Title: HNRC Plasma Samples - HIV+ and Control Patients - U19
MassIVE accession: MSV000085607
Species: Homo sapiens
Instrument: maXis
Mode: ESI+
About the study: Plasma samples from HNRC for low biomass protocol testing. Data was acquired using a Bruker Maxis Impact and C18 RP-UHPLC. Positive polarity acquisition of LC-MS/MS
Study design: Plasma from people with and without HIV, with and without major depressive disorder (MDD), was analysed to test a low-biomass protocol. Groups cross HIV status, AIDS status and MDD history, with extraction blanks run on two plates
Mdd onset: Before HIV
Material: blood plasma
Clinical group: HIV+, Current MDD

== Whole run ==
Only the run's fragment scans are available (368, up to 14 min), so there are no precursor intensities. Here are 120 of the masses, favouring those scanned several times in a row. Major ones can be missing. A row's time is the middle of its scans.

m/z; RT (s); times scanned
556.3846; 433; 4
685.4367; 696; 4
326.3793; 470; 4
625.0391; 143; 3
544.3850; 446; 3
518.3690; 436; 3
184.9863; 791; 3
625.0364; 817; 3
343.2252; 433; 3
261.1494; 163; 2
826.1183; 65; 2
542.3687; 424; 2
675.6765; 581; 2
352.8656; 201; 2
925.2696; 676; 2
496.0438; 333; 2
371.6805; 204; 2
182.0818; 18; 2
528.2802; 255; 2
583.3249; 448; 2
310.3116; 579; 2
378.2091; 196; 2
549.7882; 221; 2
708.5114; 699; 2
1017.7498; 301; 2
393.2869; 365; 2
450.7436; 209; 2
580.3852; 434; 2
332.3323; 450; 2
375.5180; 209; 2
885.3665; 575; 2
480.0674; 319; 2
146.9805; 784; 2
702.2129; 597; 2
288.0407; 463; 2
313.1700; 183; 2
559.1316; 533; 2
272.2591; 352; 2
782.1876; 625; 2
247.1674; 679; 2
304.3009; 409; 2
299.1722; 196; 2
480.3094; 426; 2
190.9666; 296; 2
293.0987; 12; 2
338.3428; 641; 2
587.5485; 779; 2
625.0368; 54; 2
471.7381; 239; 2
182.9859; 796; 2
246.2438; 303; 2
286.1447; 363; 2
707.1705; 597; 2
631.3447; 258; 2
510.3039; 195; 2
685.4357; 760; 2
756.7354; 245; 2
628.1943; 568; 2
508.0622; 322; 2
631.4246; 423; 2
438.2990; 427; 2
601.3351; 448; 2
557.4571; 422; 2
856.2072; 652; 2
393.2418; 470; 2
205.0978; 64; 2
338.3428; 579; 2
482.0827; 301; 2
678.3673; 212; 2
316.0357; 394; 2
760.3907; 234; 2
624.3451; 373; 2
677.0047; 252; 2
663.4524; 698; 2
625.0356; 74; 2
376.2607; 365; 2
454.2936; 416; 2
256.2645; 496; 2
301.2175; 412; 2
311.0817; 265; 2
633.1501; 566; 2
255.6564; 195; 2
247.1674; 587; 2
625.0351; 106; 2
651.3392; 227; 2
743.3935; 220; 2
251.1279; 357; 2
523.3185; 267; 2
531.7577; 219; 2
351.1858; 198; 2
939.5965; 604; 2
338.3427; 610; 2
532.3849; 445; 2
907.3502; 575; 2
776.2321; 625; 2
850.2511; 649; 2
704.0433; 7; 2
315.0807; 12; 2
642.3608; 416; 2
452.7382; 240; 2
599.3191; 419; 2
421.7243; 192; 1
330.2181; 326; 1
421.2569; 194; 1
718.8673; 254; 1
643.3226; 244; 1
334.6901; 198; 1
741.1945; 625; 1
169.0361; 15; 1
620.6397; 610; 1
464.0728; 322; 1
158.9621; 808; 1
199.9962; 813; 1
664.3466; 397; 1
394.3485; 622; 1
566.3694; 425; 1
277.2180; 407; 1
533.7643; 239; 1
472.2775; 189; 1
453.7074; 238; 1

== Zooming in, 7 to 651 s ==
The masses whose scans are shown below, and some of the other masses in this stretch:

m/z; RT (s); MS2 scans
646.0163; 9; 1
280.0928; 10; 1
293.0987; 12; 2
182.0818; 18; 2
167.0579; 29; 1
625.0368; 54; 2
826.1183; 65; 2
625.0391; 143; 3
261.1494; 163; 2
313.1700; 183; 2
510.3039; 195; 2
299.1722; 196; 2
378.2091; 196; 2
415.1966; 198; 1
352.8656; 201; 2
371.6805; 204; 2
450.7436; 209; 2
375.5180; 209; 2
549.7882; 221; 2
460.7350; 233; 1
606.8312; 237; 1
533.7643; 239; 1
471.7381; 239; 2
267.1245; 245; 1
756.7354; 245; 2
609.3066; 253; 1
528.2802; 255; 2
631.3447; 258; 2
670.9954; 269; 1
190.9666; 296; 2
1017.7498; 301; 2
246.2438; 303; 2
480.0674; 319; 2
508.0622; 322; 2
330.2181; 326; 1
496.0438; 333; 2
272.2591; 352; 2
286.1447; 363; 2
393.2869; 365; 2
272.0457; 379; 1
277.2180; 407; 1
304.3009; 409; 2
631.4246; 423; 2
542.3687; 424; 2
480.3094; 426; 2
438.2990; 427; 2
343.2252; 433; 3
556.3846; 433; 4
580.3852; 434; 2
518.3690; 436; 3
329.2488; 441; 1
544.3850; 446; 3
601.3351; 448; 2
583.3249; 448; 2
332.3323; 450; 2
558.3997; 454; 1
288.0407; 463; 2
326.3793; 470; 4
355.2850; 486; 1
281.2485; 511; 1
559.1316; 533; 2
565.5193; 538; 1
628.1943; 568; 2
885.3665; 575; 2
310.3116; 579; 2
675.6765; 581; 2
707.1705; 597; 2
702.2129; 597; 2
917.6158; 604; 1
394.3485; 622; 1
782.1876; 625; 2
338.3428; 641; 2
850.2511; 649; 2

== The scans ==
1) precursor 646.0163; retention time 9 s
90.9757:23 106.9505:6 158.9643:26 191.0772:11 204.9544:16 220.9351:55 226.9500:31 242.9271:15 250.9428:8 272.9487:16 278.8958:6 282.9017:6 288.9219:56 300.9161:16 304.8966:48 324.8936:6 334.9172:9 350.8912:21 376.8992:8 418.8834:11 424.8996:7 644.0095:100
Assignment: Reads as inorganic or metal-containing ion.

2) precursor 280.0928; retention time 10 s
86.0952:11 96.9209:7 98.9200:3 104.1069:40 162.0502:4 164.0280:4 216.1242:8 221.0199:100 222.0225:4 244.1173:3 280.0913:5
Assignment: Likely Glycero-3-phosphocholine, C[N+](C)(C)CCOP(=O)([O-])OCC(O)CO (C8H20NO6P, [M+Na]+). Class: Glycerophospholipids.
Fragment ions:
  280.0913: precursor
  221.0199: C5H11NaO6P+ loss of C3H9N
  104.1069: C5H14NO+ choline
Possible structures for C8H20NO6P [M+Na]+ (probability):
  84% Glycero-3-phosphocholine, C[N+](C)(C)CCOP(=O)([O-])OCC(O)CO
  3% beta-glycerylphosphocholine, C[N+](C)(C)CCOP(=O)([O-])OC(CO)CO
  13% not listed

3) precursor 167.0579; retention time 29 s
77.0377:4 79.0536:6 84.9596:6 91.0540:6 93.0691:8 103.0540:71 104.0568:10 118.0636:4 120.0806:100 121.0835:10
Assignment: Ion formula C6H7N4O2+; adduct and structure open. Some main peaks are unassigned, so the spectrum may be mixed.

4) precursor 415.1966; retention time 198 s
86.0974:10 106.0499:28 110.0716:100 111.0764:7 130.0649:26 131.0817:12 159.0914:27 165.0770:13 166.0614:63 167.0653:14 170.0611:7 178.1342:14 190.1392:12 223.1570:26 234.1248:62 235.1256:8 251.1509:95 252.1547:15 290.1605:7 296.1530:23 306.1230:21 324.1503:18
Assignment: Small ions: 159.0914 C10H11N2+, 130.0649 C9H8N+, 106.0499 C3H8NO3+. No formula scored well. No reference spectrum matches.

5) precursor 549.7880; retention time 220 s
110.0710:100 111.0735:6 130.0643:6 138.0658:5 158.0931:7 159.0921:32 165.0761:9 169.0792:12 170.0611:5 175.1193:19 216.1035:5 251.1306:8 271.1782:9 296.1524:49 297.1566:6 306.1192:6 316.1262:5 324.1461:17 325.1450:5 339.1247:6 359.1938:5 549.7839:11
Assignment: Small ions: 159.0921 C10H11N2+, 130.0643 C9H8N+, 110.0710 C5H8N3+. No formula scored well. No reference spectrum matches.

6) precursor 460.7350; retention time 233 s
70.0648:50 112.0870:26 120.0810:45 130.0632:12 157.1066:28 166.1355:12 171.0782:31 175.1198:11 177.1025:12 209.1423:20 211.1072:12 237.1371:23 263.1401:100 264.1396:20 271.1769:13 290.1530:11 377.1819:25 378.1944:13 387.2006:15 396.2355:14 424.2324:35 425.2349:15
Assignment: Small ions: 120.0810 C8H10N+, 70.0648 C4H8N+. No formula scored well. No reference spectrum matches.

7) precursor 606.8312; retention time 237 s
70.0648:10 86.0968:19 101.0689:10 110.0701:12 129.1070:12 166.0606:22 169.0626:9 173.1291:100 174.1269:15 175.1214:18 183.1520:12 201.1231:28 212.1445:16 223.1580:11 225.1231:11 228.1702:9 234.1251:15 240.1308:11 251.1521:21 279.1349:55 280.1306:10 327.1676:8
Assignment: Small ions: 174.1269 C12H16N+, 86.0968 C5H12N+, 70.0648 C4H8N+. No formula scored well. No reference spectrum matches.

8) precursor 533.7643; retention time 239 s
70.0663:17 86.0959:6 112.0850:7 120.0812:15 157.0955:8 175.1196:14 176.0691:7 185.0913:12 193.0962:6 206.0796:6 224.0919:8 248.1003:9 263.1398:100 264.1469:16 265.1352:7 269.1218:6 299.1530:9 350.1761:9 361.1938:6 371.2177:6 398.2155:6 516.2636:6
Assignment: Small ions: 120.0812 C8H10N+, 86.0959 C5H12N+. No formula scored well. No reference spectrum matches.

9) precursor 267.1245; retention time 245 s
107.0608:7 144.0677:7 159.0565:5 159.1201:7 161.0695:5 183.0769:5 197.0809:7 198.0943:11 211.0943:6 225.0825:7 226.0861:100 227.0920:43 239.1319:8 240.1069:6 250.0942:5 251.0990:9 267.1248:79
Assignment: Candidate ion formulas, none certain: C15H15N4O+, score 0.95. If right, neutral C15H14N4O, [M+H]+. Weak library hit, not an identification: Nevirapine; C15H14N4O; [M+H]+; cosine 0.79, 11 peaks.

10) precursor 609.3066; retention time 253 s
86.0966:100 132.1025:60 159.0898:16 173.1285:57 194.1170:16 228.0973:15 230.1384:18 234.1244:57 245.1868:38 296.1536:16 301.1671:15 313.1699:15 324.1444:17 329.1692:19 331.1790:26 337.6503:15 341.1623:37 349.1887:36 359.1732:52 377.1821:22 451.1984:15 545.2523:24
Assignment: Small ions: 132.1025 C6H14NO2+, 86.0966 C5H12N+. No formula scored well. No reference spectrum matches.

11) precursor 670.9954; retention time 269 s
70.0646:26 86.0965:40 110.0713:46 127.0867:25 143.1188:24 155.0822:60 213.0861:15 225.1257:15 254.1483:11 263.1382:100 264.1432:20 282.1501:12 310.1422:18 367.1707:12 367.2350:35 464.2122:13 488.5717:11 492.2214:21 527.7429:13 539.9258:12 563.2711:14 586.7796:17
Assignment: Small ions: 143.1188 C7H15N2O+, 127.0867 C6H11N2O+, 86.0965 C5H12N+, 70.0646 C4H8N+. No formula scored well. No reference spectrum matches.

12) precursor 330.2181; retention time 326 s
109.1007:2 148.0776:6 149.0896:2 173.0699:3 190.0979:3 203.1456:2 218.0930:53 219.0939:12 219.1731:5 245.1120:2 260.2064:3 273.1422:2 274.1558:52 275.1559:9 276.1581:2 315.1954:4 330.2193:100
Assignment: Losses from the precursor: C4H8 to 274.1558. Candidate ion formulas, none certain: C19H28N3O2+, score 0.43. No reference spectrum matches.

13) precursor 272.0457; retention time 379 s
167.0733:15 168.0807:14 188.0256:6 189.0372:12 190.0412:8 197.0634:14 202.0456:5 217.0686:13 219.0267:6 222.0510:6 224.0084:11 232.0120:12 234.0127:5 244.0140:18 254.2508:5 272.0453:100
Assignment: Ion formula C13H10ClF3N+; adduct and structure open.

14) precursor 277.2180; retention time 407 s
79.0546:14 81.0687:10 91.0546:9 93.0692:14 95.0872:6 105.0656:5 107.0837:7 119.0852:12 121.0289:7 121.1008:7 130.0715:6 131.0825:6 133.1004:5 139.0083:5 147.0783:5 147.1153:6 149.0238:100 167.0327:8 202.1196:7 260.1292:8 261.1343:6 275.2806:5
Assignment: Ion formula probably C18H29O2+. This scan alone may not settle the call. Some main peaks are unassigned, so the spectrum may be mixed.

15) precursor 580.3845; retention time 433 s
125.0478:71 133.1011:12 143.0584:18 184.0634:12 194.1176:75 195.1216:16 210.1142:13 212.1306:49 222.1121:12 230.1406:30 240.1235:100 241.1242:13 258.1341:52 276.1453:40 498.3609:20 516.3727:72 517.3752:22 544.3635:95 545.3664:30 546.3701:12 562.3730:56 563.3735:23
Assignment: Ion formula probably C32H54NO8+.
Fragment ions:
  562.3730: C32H52NO7+ loss of H2O
  544.3635: C32H50NO6+ loss of 2 H2O
  276.1453: C12H22NO6+
  258.1341: C12H20NO5+
  240.1235: C12H18NO4+
  222.1121: C12H16NO3+
  194.1176: C11H16NO2+
  133.1011: C10H13+
  125.0478: C6H7NO2+•

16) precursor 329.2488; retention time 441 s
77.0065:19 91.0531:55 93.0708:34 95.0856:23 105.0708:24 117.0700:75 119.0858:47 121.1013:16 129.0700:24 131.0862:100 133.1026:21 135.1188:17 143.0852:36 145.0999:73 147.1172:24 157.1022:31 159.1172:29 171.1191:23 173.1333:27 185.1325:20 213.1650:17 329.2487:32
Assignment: Likely the lipid FA 22:6 (C22H32O2, [M+H]+).
Fragment ions:
  329.2487: precursor
  213.1650: C16H21+
  185.1325: C14H17+
  173.1333: C13H17+
  159.1172: C12H15+
  157.1022: C12H13+
  147.1172: C11H15+
  143.0852: C11H11+
  131.0862: C10H11+
  129.0700: C10H9+
  121.1013: C9H13+
  119.0858: C9H11+
  117.0700: C9H9+
  105.0708: C8H9+
  95.0856: C7H11+
  93.0708: C7H9+

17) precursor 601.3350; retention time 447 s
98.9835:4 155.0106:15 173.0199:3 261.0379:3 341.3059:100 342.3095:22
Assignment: Likely the lipid LPI 18:0 (C27H53O12P, [M+H]+).
Fragment ions:
  341.3059: C21H41O3+
  155.0106: C3H8O5P+
  98.9835: H4O4P+

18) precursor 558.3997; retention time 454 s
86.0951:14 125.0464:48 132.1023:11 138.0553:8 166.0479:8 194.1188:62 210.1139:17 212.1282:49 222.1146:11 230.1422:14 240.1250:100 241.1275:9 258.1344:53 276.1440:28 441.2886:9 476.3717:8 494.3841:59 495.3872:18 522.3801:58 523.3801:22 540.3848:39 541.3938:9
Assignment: Likely formula C30H55NO8 ([M+H]+, ion C30H56NO8+).
Fragment ions:
  522.3801: C30H52NO6+ loss of 2 H2O
  494.3841: C29H52NO5+ loss of CH2O2 + H2O
  476.3717: C29H50NO4+
  276.1440: C12H22NO6+
  258.1344: C12H20NO5+
  212.1282: C11H18NO3+
  138.0553: C7H8NO2+
  132.1023: C6H14NO2+
  125.0464: C6H7NO2+•

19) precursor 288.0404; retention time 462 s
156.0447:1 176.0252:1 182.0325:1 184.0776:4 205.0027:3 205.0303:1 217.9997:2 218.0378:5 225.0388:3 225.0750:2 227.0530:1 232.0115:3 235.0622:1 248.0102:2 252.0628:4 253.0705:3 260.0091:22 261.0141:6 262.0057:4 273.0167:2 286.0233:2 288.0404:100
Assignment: Losses from the precursor: C2H4 to 260.0091, HCl to 252.0628. No formula scored well. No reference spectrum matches.

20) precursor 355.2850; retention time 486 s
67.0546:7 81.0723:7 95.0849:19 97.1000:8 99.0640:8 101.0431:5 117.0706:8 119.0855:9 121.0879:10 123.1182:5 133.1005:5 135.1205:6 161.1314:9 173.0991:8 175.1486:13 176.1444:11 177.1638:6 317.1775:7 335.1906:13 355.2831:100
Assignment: Ion formula probably C21H39O4+.

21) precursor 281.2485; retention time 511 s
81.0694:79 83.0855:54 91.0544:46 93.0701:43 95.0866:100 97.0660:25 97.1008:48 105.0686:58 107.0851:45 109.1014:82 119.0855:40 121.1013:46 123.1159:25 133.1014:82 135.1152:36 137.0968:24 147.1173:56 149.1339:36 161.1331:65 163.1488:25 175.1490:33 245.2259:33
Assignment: Ion formula C18H33O2+; adduct and structure open. Class: Fatty Acyls.
Fragment ions:
  245.2259: C18H29+ loss of 2 H2O
  163.1488: C12H19+
  147.1173: C11H15+
  137.0968: C9H13O+
  133.1014: C10H13+
  123.1159: C9H15+
  121.1013: C9H13+
  119.0855: C9H11+
  109.1014: C8H13+
  107.0851: C8H11+
  97.1008: C7H13+
  93.0701: C7H9+
  91.0544: C7H7+
  83.0855: C6H11+
  81.0694: C6H9+

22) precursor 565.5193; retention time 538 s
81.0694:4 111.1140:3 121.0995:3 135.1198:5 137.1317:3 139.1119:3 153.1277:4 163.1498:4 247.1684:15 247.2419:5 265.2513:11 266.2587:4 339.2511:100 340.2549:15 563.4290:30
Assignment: Ion formula probably C36H69O4+.
Fragment ions:
  339.2511: C20H35O4+
  265.2513: C18H33O+
  247.2419: C18H31+
  247.1684: C16H23O2+
  153.1277: C10H17O+

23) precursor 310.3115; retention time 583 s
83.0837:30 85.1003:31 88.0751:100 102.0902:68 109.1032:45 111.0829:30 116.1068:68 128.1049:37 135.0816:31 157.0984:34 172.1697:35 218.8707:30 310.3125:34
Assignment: Likely formula C20H39NO ([M+H]+, ion C20H40NO+).

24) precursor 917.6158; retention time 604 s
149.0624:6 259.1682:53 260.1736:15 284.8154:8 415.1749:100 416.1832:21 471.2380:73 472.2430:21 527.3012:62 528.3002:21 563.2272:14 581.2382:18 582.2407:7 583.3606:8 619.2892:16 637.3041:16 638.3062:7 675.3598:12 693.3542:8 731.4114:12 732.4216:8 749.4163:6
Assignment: Likely CC(C)(C)c1cc(CCC(=O)OCC(CO)(COC(=O)CCc2cc(C(C)(C)C)c(O)c(C(C)(C)C)c2)COC(=O)CCc2cc(C(C)(C)C)c(O)c(C(C)(C)C)c2)cc(C(C)(C)C)c1O (C56H84O10, [M+H]+).
Fragment ions:
  731.4114: C44H59O9+
  637.3041: C36H45O10+
  619.2892: C36H43O9+
  583.3606: C35H51O7+
  581.2382: C32H37O10+
  563.2272: C32H35O9+
  527.3012: C31H43O7+
  471.2380: C27H35O7+
  416.1832: C23H28O7+•
  415.1749: C23H27O7+
  259.1682: C17H23O2+
Possible structures for C56H84O10 [M+H]+ (probability):
  72% CC(C)(C)c1cc(CCC(=O)OCC(CO)(COC(=O)CCc2cc(C(C)(C)C)c(O)c(C(C)(C)C)c2)COC(=O)CCc2cc(C(C)(C)C)c(O)c(C(C)(C)C)c2)cc(C(C)(C)C)c1O
  28% not listed

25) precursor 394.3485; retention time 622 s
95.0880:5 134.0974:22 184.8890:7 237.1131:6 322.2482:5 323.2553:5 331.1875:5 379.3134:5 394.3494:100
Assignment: Ion formula C28H44N+; adduct and structure open. This scan alone may not settle the call.

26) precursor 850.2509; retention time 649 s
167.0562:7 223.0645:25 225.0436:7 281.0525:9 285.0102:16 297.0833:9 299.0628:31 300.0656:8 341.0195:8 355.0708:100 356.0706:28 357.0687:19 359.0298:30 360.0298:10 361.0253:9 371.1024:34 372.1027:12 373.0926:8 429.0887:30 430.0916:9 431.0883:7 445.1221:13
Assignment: Reads as siloxane background ion.

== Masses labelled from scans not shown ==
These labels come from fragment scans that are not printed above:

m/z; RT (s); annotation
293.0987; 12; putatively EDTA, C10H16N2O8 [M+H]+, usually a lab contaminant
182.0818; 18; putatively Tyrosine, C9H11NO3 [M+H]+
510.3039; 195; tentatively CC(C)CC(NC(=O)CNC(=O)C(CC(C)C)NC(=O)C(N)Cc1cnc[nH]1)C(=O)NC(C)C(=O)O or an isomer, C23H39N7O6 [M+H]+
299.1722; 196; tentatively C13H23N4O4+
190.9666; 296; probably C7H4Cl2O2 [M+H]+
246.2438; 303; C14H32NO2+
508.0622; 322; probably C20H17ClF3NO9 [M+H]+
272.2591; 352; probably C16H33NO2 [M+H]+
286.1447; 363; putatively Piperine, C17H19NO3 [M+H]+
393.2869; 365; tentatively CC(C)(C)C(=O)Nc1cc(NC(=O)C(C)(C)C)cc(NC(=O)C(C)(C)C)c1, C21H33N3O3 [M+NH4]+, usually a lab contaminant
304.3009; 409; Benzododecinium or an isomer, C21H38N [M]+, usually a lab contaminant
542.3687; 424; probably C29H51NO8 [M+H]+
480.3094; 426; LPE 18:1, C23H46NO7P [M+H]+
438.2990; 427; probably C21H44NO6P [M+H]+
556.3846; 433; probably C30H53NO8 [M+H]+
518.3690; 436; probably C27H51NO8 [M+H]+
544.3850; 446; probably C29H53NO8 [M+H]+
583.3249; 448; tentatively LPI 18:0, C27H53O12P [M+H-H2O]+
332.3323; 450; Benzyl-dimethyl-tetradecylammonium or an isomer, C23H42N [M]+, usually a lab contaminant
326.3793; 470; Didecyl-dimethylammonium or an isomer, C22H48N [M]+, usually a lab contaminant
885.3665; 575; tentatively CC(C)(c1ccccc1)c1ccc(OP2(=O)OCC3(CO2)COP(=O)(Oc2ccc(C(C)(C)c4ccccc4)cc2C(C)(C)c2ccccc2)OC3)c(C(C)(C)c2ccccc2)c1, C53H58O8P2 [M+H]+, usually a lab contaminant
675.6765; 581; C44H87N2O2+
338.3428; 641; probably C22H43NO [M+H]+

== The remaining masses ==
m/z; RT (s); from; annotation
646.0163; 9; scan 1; probably an inorganic or metal-containing ion
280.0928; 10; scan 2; likely Glycero-3-phosphocholine, C8H20NO6P [M+Na]+
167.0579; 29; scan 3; probably C6H7N4O2+ (the spectrum may be mixed)
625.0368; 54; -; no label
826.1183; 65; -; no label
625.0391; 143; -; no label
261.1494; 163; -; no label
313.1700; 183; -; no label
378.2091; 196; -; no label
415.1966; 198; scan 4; no label
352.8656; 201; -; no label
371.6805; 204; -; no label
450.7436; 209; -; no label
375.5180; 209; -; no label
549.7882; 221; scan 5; no label
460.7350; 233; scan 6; no label
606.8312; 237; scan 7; no label
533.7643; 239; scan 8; no label
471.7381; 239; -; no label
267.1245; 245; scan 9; no label
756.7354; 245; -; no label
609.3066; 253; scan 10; no label
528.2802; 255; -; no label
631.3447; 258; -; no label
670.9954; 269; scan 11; no label
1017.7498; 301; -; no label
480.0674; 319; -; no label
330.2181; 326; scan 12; no label
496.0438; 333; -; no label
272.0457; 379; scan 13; probably C13H10ClF3N+
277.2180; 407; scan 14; tentatively C18H29O2+ (the spectrum may be mixed)
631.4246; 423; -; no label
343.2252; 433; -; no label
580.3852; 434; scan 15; tentatively C32H54NO8+
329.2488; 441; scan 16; likely FA 22:6, C22H32O2 [M+H]+
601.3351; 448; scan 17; likely LPI 18:0, C27H53O12P [M+H]+
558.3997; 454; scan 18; probably C30H55NO8 [M+H]+
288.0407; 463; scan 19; no label
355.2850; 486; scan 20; tentatively C21H39O4+
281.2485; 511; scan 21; C18H33O2+
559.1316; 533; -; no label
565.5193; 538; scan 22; tentatively C36H69O4+
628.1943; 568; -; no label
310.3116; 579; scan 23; probably C20H39NO [M+H]+
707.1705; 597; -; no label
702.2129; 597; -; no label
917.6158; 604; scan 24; likely CC(C)(C)c1cc(CCC(=O)OCC(CO)(COC(=O)CCc2cc(C(C)(C)C)c(O)c(C(C)(C)C)c2)COC(=O)CCc2cc(C(C)(C)C)c(O)c(C(C)(C)C)c2)cc(C(C)(C)C)c1O, C56H84O10 [M+H]+, usually a lab contaminant
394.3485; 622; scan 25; probably C28H44N+
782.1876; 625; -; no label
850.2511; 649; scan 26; probably a siloxane background ion